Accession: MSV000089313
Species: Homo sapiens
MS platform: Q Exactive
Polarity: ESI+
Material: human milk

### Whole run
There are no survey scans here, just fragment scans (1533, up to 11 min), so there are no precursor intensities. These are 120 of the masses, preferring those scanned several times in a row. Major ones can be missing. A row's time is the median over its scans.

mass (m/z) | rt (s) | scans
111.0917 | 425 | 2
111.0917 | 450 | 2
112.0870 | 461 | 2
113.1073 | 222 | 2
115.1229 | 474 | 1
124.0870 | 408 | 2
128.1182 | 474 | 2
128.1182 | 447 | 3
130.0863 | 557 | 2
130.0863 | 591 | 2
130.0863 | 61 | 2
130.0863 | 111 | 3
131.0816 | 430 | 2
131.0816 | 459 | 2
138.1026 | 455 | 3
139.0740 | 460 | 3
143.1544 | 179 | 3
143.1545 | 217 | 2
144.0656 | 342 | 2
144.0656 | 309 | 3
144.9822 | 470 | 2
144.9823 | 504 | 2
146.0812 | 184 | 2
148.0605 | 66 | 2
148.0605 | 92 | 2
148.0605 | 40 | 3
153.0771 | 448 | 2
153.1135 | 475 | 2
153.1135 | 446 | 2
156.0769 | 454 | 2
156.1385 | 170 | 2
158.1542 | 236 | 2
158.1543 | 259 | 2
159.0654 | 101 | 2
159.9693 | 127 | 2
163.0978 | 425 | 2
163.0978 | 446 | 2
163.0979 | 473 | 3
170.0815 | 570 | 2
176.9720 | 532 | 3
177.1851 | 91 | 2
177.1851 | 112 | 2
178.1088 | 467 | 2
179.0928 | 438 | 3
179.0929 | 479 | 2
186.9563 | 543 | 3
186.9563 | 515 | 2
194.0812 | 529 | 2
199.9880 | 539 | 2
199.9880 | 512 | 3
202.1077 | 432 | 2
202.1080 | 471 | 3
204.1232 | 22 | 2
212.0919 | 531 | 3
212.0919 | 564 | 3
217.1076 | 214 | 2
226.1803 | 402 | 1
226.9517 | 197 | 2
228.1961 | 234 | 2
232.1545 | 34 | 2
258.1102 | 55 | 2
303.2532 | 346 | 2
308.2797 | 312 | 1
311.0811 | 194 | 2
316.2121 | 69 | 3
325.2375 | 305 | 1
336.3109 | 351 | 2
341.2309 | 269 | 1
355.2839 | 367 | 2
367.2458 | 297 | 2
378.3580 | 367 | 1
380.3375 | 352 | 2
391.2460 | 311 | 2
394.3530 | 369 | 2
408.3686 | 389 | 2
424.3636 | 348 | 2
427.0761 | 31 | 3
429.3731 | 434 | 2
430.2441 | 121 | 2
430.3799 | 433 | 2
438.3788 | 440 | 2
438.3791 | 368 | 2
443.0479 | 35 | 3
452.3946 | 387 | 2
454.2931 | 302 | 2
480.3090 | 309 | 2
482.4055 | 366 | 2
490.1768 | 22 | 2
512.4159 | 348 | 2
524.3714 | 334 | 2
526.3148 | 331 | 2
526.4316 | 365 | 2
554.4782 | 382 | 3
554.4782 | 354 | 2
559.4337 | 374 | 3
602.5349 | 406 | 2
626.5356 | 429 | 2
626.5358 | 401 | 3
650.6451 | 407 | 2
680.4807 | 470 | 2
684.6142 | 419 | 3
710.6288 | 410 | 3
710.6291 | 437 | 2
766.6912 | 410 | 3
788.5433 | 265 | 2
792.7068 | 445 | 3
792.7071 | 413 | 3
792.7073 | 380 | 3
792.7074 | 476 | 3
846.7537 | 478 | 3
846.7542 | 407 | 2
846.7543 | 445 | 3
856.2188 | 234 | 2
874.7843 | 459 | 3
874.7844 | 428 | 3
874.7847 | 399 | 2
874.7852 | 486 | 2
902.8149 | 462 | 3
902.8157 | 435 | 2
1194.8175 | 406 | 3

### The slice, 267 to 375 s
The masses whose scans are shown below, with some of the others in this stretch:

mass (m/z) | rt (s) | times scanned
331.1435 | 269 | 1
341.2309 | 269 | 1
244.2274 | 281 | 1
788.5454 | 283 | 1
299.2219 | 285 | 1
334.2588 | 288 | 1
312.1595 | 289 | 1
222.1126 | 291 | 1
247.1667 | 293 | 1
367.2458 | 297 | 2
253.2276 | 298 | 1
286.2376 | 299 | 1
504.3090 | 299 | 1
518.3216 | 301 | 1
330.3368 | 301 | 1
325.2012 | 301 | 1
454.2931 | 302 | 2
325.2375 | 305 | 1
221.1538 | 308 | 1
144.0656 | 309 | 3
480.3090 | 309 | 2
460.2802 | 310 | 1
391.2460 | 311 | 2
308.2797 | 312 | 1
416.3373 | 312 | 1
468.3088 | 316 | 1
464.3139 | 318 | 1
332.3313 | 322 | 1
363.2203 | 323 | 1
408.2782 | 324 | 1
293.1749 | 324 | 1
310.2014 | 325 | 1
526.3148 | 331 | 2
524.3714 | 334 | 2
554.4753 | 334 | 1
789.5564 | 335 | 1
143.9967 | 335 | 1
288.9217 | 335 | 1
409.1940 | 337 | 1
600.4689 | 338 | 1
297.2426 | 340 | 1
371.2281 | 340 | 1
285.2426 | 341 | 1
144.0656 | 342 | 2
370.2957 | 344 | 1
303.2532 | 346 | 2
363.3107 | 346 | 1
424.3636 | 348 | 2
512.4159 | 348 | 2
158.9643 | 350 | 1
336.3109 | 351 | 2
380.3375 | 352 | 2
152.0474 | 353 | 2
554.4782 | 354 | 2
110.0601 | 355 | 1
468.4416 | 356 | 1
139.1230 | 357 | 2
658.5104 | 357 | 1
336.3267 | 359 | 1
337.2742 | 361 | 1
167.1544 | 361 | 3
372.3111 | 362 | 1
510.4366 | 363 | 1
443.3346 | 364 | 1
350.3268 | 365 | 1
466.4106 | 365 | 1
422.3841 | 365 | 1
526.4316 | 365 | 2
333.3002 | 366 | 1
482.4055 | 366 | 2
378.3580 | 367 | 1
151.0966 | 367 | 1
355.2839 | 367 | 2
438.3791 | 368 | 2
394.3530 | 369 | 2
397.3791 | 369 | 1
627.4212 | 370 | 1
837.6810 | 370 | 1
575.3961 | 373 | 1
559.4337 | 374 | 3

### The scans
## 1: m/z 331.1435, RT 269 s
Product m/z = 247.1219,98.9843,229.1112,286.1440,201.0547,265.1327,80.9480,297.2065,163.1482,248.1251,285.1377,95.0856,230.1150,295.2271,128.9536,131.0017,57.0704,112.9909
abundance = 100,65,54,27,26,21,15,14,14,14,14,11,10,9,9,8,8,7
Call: Losses from the precursor: CH2O2 to 285.1377. Low-mass fragments fit 163.1482 C12H19+, 95.0856 C7H11+. Tentative formulas, best first: C12H29O6P2+, score 0.24.

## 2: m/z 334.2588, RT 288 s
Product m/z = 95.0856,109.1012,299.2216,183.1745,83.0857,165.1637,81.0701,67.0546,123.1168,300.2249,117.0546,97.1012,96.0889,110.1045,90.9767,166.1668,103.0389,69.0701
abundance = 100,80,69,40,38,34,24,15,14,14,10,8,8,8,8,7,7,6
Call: Ion formula probably C17H36NO5+.
Peak formulas, by exact mass:
- 299.2216 = C17H31O4+
- 183.1745 = C12H23O+
- 165.1637 = C12H21+
- 123.1168 = C9H15+
- 117.0546 = C5H9O3+
- 109.1012 = C8H13+
- 103.0389 = C4H7O3+
- 97.1012 = C7H13+
- 95.0856 = C7H11+
- 83.0857 = C6H11+
- 81.0701 = C6H9+
- 69.0701 = C5H9+
- 67.0546 = C5H7+

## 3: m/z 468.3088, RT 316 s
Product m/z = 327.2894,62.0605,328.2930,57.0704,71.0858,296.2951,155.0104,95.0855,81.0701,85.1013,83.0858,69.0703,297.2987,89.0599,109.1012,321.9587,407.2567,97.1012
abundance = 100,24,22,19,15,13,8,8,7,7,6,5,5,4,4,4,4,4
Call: [M+H]+ of LPE 17:0, C22H46NO7P (rule-based lipid annotation). Branching and the place of the chain on the backbone are not determined.
Peak formulas, by exact mass:
- 327.2894 = C20H39O3+
- 296.2951 = C19H38NO+
- 155.0104 = C3H8O5P+
- 95.0855 = C7H11+
- 89.0599 = C4H9O2+
- 85.1013 = C6H13+
- 83.0858 = C6H11+
- 81.0701 = C6H9+
- 71.0858 = C5H11+
- 69.0703 = C5H9+
- 62.0605 = C2H8NO+
- 57.0704 = C4H9+

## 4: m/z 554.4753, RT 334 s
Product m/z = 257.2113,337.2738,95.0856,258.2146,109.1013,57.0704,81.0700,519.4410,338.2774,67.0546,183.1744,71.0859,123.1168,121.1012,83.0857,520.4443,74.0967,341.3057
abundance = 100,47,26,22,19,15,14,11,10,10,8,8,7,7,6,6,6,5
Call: Low-mass fragments fit 123.1168 C9H15+, 121.1012 C9H13+, 109.1013 C8H13+, 95.0856 C7H11+, 83.0857 C6H11+, 81.0700 C6H9+, 74.0967 C4H12N+, 71.0859 C5H11+, 67.0546 C5H7+, 57.0704 C4H9+.

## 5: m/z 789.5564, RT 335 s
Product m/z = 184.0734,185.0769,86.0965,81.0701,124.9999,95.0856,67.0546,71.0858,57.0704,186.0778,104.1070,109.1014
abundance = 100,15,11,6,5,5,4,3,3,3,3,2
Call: Low-mass fragments fit 86.0965 C5H12N+, 81.0701 C6H9+.

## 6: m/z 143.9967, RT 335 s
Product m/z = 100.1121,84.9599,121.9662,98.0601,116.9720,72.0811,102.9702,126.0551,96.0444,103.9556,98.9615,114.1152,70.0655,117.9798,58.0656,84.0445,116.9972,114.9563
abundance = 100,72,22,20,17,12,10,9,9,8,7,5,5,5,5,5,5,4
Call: Likely inorganic or metal-containing ion. This scan alone may not settle the call.

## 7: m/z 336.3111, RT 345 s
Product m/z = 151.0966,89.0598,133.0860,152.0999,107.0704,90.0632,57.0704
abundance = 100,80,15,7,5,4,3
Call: [M+NH4]+ of C18H38O4; probably Triethylene Glycol Monododecyl Ether, CCCCCCCCCCCCOCCOCCOCCO or a near isomer. Class: Organooxygen compounds.
Peak formulas, by exact mass:
- 151.0966 = C6H15O4+
- 107.0704 = C4H11O3+

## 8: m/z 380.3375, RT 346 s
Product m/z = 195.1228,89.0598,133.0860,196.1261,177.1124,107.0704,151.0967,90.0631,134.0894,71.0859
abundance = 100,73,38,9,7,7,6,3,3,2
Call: [M+NH4]+ of C20H42O5; a weak lead is 3,6,9,12-Tetraoxatetracosan-1-ol, CCCCCCCCCCCCOCCOCCOCCOCCO or something close to it.
Peak formulas, by exact mass:
- 195.1228 = C8H19O5+
- 151.0967 = C6H15O4+
- 107.0704 = C4H11O3+

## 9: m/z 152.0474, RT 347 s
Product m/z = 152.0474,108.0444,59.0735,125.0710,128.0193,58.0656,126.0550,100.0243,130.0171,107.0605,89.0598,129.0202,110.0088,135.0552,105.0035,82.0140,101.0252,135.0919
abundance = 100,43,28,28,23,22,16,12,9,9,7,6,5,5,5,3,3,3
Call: Composition C6H11KNO+; not identified further. This ion alone may not settle the call.

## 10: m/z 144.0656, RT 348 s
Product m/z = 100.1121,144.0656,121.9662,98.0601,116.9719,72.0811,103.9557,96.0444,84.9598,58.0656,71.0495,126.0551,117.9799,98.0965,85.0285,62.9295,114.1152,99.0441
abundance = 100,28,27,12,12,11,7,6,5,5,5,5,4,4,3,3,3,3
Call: Composition C6H10NO3+; not identified further. This ion alone may not settle the call. Some main peaks are unassigned, so the spectrum may be mixed.

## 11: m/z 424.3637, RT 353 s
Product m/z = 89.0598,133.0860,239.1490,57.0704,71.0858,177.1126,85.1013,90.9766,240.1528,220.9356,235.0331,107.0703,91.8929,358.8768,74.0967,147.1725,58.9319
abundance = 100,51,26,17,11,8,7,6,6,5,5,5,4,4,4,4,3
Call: [M+NH4]+ of C22H46O6; probably Laureth-5, CCCCCCCCCCCCOCCOCCOCCOCCOCCO or a near isomer.
Structure candidates for C22H46O6 [M+NH4]+, most likely first:
- Laureth-5, CCCCCCCCCCCCOCCOCCOCCOCCOCCO (48%)
- CCCCCCCCCCC(C)OCCOCCOCCOCCOCCO (17%)
- CCCCCCCCCC(CC)OCCOCCOCCOCCOCCO (9%)
- CCCCCCCC(CCCC)OCCOCCOCCOCCOCCO (4%)
- other (22%)
Peak formulas, by exact mass:
- 239.1490 = C10H23O6+
- 107.0703 = C4H11O3+
- 85.1013 = C6H13+
- 71.0858 = C5H11+
- 57.0704 = C4H9+

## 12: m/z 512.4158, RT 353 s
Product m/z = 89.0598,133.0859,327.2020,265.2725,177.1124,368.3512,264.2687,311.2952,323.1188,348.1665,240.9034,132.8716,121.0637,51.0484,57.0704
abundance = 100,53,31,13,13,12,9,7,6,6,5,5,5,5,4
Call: [M+NH4]+ of C26H54O8; a weak lead is Dodecylheptaglycol, CCCCCCCCCCCCOCCOCCOCCOCCOCCOCCOCCO or something close to it. Class: Organooxygen compounds.
Peak formulas, by exact mass:
- 327.2020 = C14H31O8+
- 264.2687 = C18H34N+
- 177.1124 = C8H17O4+
- 133.0859 = C6H13O3+
- 89.0598 = C4H9O2+
- 57.0704 = C4H9+

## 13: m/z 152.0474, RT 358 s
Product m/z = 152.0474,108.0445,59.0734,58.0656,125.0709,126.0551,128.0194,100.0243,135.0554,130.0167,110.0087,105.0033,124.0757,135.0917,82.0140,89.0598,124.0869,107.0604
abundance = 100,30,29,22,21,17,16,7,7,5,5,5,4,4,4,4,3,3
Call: Ion formula probably C6H11KNO+. This ion alone may not settle the call.

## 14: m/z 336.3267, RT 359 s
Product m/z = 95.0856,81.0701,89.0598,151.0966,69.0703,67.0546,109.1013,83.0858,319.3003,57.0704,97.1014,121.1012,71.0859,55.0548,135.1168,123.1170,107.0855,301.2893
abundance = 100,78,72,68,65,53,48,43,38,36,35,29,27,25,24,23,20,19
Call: Ion formula probably C22H42NO+. This scan alone may not settle the call.
Peak formulas, by exact mass:
- 319.3003 = C22H39O+
- 301.2893 = C22H37+
- 135.1168 = C10H15+
- 123.1170 = C9H15+
- 121.1012 = C9H13+
- 109.1013 = C8H13+
- 107.0855 = C8H11+
- 97.1014 = C7H13+
- 95.0856 = C7H11+
- 83.0858 = C6H11+
- 81.0701 = C6H9+
- 71.0859 = C5H11+
- 69.0703 = C5H9+
- 67.0546 = C5H7+
- 57.0704 = C4H9+
- 55.0548 = C4H7+

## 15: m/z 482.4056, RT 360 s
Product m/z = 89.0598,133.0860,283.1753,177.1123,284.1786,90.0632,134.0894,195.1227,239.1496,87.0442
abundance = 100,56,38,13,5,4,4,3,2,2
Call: C25H56NO7+; most likely C25H52O7 as [M+NH4]+. No structure assigned.
Structure candidates for C25H52O7 [M+NH4]+, most likely first:
- CCCCCCCCCCCCCOCCOCCOCCOCCOCCOCCO (27%)
- CCCCCCCCCCCC(C)OCCOCCOCCOCCOCCOCCO (in silico) (8%)
- other (65%)
Peak formulas, by exact mass:
- 283.1753 = C12H27O7+

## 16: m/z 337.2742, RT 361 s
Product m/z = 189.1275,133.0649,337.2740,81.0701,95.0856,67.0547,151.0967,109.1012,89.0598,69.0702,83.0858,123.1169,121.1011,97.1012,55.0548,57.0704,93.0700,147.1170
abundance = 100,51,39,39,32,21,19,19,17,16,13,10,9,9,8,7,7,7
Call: Composition C21H37O3+; not identified further.
Peak formulas, by exact mass:
- 337.2740 = C21H37O3+ precursor
- 147.1170 = C11H15+
- 133.0649 = C9H9O+
- 123.1169 = C9H15+
- 121.1011 = C9H13+
- 109.1012 = C8H13+
- 97.1012 = C7H13+
- 95.0856 = C7H11+
- 93.0700 = C7H9+
- 83.0858 = C6H11+
- 81.0701 = C6H9+
- 69.0702 = C5H9+
- 67.0547 = C5H7+
- 57.0704 = C4H9+
- 55.0548 = C4H7+

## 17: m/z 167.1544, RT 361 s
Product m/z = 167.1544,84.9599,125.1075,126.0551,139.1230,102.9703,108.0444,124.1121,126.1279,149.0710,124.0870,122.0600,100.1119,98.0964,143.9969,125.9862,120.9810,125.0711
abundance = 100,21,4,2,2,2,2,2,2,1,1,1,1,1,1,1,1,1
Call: Ion formula probably C10H19N2+. May be an in-source fragment.

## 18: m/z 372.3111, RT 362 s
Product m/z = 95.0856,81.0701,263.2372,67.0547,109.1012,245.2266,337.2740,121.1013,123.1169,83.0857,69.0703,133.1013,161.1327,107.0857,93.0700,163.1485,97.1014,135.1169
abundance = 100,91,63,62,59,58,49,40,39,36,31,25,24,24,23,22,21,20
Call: Lipid MG 18:2 (C21H38O4, [M+NH4]+), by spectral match. Double-bond position and branching are not determined. Compound class: monoacylglycerol.
Peak formulas, by exact mass:
- 337.2740 = C21H37O3+
- 263.2372 = C18H31O+
- 245.2266 = C18H29+
- 163.1485 = C12H19+
- 161.1327 = C12H17+
- 135.1169 = C10H15+
- 133.1013 = C10H13+
- 123.1169 = C9H15+
- 121.1013 = C9H13+
- 109.1012 = C8H13+
- 107.0857 = C8H11+
- 97.1014 = C7H13+
- 95.0856 = C7H11+
- 93.0700 = C7H9+
- 83.0857 = C6H11+
- 81.0701 = C6H9+

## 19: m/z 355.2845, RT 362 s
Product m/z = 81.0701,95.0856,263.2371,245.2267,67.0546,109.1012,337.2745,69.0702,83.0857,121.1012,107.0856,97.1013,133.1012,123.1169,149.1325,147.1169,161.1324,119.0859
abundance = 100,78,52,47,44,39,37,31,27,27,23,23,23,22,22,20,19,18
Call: C21H39O4+; most likely C21H38O4 as [M+H]+. No structure assigned.
Peak formulas, by exact mass:
- 337.2745 = C21H37O3+
- 263.2371 = C18H31O+
- 245.2267 = C18H29+
- 161.1324 = C12H17+
- 149.1325 = C11H17+
- 147.1169 = C11H15+
- 133.1012 = C10H13+
- 123.1169 = C9H15+
- 121.1012 = C9H13+
- 119.0859 = C9H11+
- 109.1012 = C8H13+
- 107.0856 = C8H11+
- 97.1013 = C7H13+
- 95.0856 = C7H11+
- 83.0857 = C6H11+
- 81.0701 = C6H9+
- 69.0702 = C5H9+
- 67.0546 = C5H7+

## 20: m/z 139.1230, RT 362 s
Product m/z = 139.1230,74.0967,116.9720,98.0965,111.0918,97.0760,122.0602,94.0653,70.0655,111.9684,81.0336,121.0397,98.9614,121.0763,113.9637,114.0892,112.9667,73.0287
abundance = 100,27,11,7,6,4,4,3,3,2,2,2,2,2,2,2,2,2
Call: Ion formula probably C8H15N2+.
Peak formulas, by exact mass:
- 139.1230 = C8H15N2+ precursor
- 111.0918 = C6H11N2+
- 98.0965 = C6H12N+
- 97.0760 = C5H9N2+
- 94.0653 = C6H8N+
- 74.0967 = C4H12N+
- 70.0655 = C4H8N+

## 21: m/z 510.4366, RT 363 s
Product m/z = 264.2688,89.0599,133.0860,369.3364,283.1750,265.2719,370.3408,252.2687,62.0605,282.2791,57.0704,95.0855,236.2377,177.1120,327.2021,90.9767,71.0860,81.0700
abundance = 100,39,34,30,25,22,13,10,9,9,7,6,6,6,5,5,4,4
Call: Composition C27H60NO7+; not identified further. This scan alone may not settle the call.
Peak formulas, by exact mass:
- 283.1750 = C12H27O7+
- 264.2688 = C18H34N+
- 252.2687 = C17H34N+
- 236.2377 = C16H30N+
- 95.0855 = C7H11+
- 81.0700 = C6H9+
- 71.0860 = C5H11+
- 57.0704 = C4H9+

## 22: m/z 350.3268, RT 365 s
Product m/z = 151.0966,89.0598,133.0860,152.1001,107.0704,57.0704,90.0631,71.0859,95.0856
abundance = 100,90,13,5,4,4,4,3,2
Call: [M+NH4]+ of C19H40O4; a weak lead is 2-[2-(2-tridecoxyethoxy)ethoxy]ethanol, CCCCCCCCCCCCCOCCOCCOCCO or something close to it. Class: Organooxygen compounds.
Peak formulas, by exact mass:
- 151.0966 = C6H15O4+
- 107.0704 = C4H11O3+
- 57.0704 = C4H9+

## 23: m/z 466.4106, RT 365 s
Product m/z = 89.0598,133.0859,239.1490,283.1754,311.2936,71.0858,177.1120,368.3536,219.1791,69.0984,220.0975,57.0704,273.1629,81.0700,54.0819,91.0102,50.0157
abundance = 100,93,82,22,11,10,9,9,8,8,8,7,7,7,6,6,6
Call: C25H56NO6+; most likely C25H52O6 as [M+NH4]+. No structure assigned.
Structure candidates for C25H52O6 [M+NH4]+, most likely first:
- CCCCCCCCCCCCCCCOCCOCCOCCOCCOCCO (29%)
- CCCCCCCCCCCCCC(C)OCCOCCOCCOCCOCCO (in silico) (6%)
- other (65%)
Peak formulas, by exact mass:
- 368.3536 = C23H46NO2+
- 239.1490 = C10H23O6+
- 81.0700 = C6H9+
- 71.0858 = C5H11+
- 57.0704 = C4H9+

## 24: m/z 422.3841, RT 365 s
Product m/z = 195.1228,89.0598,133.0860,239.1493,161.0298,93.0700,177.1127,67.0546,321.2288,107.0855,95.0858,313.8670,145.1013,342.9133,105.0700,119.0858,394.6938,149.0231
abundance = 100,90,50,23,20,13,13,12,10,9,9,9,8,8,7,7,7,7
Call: C23H52NO5+; most likely C23H48O5 as [M+NH4]+. No structure assigned. This scan alone may not settle the call.
Structure candidates for C23H48O5 [M+NH4]+, most likely first:
- 2-[2-[2-(2-pentadecoxyethoxy)ethoxy]ethoxy]ethanol, CCCCCCCCCCCCCCCOCCOCCOCCOCCO (39%)
- other (61%)
Peak formulas, by exact mass:
- 195.1228 = C8H19O5+
- 145.1013 = C11H13+
- 119.0858 = C9H11+
- 107.0855 = C8H11+
- 105.0700 = C8H9+
- 95.0858 = C7H11+
- 93.0700 = C7H9+
- 67.0546 = C5H7+

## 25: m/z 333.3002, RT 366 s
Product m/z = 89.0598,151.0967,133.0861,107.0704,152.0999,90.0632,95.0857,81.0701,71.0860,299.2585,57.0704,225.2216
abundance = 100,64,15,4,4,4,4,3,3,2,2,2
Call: Appears at about the same time as scan 22, and the two masses fit one molecule, C19H40O4, as [M+NH4]+ there and [M+H]+ here. [M+H]+ of C19H40O4; a weak lead is 2-[2-(2-tridecoxyethoxy)ethoxy]ethanol, CCCCCCCCCCCCCOCCOCCOCCO or something close to it. Class: Organooxygen compounds.
Peak formulas, by exact mass:
- 151.0967 = C6H15O4+
- 107.0704 = C4H11O3+

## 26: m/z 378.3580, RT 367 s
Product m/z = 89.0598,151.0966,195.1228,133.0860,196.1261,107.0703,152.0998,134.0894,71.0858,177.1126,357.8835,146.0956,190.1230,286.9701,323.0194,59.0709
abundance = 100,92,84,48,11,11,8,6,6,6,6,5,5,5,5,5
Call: Ion formula probably C21H48NO4+.
Structure candidates for C21H44O4 [M+NH4]+, most likely first:
- 2-[2-(2-pentadecoxyethoxy)ethoxy]ethanol, CCCCCCCCCCCCCCCOCCOCCOCCO (47%)
- other (53%)
Peak formulas, by exact mass:
- 151.0966 = C6H15O4+
- 107.0703 = C4H11O3+
- 71.0858 = C5H11+

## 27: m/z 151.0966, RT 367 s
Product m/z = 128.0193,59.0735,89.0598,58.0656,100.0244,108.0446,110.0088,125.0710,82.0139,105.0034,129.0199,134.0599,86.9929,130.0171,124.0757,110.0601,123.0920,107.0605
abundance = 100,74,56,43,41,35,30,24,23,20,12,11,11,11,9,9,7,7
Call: Ion formula probably C6H15O4+. Some main peaks are unassigned, so the spectrum may be mixed.

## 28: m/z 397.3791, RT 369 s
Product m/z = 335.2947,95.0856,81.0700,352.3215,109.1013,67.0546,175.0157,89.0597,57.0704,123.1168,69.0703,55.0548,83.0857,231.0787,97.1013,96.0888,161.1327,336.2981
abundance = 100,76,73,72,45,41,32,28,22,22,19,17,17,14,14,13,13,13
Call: Losses from the precursor: C2H7N to 352.3215. Low-mass fragments fit 161.1327 C12H17+, 123.1168 C9H15+, 109.1013 C8H13+, 97.1013 C7H13+, 95.0856 C7H11+, 89.0597 C4H9O2+, 83.0857 C6H11+, 81.0700 C6H9+, 69.0703 C5H9+, 67.0546 C5H7+, 57.0704 C4H9+. Commonly read as 89.0597 (polyethylene glycol unit), though other structures fit. Tentative formulas, best first: C24H49N2O2+, score 0.33.

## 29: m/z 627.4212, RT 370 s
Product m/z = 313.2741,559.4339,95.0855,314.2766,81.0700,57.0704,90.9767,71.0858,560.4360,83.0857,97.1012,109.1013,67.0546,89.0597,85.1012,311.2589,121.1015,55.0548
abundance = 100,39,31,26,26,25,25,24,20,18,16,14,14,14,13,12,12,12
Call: Low-mass fragments fit 121.1015 C9H13+, 109.1013 C8H13+, 97.1012 C7H13+, 95.0855 C7H11+, 89.0597 C4H9O2+, 85.1012 C6H13+, 83.0857 C6H11+, 81.0700 C6H9+, 71.0858 C5H11+, 67.0546 C5H7+, 57.0704 C4H9+.

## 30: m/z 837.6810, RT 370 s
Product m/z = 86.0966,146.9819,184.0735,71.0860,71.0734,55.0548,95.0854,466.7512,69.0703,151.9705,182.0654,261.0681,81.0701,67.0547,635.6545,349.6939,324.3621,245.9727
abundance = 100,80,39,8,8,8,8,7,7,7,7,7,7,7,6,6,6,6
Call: Low-mass fragments fit 95.0854 C7H11+, 86.0966 C5H12N+, 81.0701 C6H9+, 71.0860 C5H11+, 69.0703 C5H9+, 67.0547 C5H7+.

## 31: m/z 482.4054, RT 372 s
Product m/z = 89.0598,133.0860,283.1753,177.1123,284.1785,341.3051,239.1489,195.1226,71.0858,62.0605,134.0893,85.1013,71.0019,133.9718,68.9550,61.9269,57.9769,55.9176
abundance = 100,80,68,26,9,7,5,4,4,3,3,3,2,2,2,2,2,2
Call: C25H56NO7+; most likely C25H52O7 as [M+NH4]+. No structure assigned. Class: Organooxygen compounds.
Structure candidates for C25H52O7 [M+NH4]+, most likely first:
- CCCCCCCCCCCCCOCCOCCOCCOCCOCCOCCO (27%)
- CCCCCCCCCCCC(C)OCCOCCOCCOCCOCCOCCO (in silico) (8%)
- other (65%)
Peak formulas, by exact mass:
- 283.1753 = C12H27O7+
- 239.1489 = C10H23O6+
- 195.1226 = C8H19O5+

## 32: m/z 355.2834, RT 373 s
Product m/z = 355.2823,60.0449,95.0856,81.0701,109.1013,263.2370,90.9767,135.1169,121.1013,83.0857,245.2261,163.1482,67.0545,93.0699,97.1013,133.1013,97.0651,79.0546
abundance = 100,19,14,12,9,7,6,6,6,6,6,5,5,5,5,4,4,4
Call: Low-mass fragments fit 163.1482 C12H19+, 135.1169 C10H15+, 133.1013 C10H13+, 121.1013 C9H13+, 109.1013 C8H13+, 97.1013 C7H13+, 97.0651 C6H9O+, 95.0856 C7H11+, 93.0699 C7H9+, 83.0857 C6H11+, 81.0701 C6H9+, 79.0546 C6H7+, 67.0545 C5H7+.

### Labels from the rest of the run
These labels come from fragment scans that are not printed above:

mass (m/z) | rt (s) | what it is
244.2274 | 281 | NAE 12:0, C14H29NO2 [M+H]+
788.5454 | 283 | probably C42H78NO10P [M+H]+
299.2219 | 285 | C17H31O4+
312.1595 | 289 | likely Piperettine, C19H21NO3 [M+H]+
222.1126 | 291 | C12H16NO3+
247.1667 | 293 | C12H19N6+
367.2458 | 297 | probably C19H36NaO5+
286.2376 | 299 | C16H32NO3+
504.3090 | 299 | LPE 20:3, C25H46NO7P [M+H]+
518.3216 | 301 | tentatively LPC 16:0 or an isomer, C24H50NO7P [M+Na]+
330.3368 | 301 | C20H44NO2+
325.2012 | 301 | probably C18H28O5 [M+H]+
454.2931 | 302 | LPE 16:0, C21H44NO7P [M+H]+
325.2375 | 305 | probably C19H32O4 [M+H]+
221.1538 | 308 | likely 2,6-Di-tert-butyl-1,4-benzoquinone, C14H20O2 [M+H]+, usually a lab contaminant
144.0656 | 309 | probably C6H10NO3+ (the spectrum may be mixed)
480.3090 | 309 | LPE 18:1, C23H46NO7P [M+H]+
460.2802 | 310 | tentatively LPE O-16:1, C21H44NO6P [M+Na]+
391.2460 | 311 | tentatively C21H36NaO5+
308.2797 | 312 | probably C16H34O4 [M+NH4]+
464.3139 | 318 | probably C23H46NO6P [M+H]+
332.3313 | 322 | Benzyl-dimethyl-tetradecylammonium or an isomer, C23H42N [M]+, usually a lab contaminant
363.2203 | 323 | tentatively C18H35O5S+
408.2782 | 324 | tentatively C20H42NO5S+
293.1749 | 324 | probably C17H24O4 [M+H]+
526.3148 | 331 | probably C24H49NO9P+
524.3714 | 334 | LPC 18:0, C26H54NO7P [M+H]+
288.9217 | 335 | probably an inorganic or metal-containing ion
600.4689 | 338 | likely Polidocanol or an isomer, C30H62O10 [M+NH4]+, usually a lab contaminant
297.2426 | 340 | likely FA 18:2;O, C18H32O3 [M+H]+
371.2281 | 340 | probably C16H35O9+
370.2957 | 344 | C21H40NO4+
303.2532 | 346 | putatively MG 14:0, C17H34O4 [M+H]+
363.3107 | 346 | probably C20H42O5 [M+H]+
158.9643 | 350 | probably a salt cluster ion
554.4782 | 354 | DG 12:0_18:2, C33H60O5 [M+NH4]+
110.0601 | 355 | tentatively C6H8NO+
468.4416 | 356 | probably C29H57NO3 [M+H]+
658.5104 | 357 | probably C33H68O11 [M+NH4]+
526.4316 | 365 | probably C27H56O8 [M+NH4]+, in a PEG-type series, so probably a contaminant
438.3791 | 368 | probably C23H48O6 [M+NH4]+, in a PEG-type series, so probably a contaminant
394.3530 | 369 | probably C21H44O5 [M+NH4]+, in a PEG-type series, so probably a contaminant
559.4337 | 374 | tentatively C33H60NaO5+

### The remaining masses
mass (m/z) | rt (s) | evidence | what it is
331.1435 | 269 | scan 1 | not assigned
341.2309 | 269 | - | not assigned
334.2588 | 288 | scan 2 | tentatively C17H36NO5+
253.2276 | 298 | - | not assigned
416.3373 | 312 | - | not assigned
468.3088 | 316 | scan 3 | LPE 17:0, C22H46NO7P [M+H]+
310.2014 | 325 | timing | probably [M+NH4]+ of the molecule that gives 293.1749 (C17H24O4)
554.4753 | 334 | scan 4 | not assigned
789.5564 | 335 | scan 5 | not assigned
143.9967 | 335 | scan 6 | probably an inorganic or metal-containing ion
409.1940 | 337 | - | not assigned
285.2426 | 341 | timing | probably [M+H-H2O]+ of the molecule that gives 303.2532 (putatively MG 14:0)
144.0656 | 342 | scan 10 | probably C6H10NO3+ (the spectrum may be mixed)
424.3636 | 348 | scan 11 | likely Laureth-5 or an isomer, C22H46O6 [M+NH4]+, usually a lab contaminant
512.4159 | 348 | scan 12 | tentatively Dodecylheptaglycol or an isomer, C26H54O8 [M+NH4]+, usually a lab contaminant
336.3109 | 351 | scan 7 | likely Triethylene Glycol Monododecyl Ether or an isomer, C18H38O4 [M+NH4]+, usually a lab contaminant
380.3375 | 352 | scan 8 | tentatively 3,6,9,12-Tetraoxatetracosan-1-ol or an isomer, C20H42O5 [M+NH4]+, usually a lab contaminant
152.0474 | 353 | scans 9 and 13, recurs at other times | probably C6H11KNO+ (perhaps background, or a peak's tail)
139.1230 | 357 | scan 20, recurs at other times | tentatively C8H15N2+ (perhaps background, or a peak's tail)
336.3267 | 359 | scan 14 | tentatively C22H42NO+
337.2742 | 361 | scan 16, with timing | probably [M+H-H2O]+ of the molecule that gives 372.3111 (putatively MG 18:2)
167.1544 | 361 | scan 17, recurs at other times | tentatively C10H19N2+ (perhaps background, or a peak's tail)
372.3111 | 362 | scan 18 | putatively MG 18:2, C21H38O4 [M+NH4]+
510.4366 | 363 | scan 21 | probably C27H60NO7+
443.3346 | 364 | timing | probably [M+Na]+ of the molecule that gives 438.3791 (C23H48O6), in a PEG-type series, so probably a contaminant
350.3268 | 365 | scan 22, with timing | probably [M+NH4]+ of the molecule that gives 333.3002 (tentatively 2-[2-(2-tridecoxyethoxy)ethoxy]ethanol or an isomer), usually a lab contaminant
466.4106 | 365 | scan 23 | probably C25H52O6 [M+NH4]+
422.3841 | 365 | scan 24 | probably C23H48O5 [M+NH4]+
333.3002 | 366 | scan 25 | tentatively 2-[2-(2-tridecoxyethoxy)ethoxy]ethanol or an isomer, C19H40O4 [M+H]+, usually a lab contaminant
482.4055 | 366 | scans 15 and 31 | probably C25H52O7 [M+NH4]+, in a PEG-type series, so probably a contaminant
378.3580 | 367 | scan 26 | tentatively C21H48NO4+
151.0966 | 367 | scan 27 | tentatively C6H15O4+ (the spectrum may be mixed)
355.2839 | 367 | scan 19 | probably C21H38O4 [M+H]+
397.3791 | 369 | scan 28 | not assigned
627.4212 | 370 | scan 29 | not assigned
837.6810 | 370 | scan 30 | not assigned
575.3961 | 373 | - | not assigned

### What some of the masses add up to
- At 324 s, 2 masses probably come from one molecule, C17H24O4: 293.1749 [M+H]+ and 310.2014 [M+NH4]+.
- At 346 s, 2 masses probably come from one molecule, putatively MG 14:0 (C17H34O4): 303.2532 [M+H]+ and 285.2426 [M+H-H2O]+.
- At 362 s, 2 masses probably come from one molecule, putatively MG 18:2 (C21H38O4): 372.3111 [M+NH4]+ and 337.2742 [M+H-H2O]+.
- At 366 s, 2 masses probably come from one molecule, tentatively 2-[2-(2-tridecoxyethoxy)ethoxy]ethanol or an isomer (C19H40O4), usually a lab contaminant: 333.3002 [M+H]+ and 350.3268 [M+NH4]+.
- At 368 s, 2 masses probably come from one molecule, C23H48O6, in a PEG-type series, so probably a contaminant: 438.3791 [M+NH4]+ and 443.3346 [M+Na]+.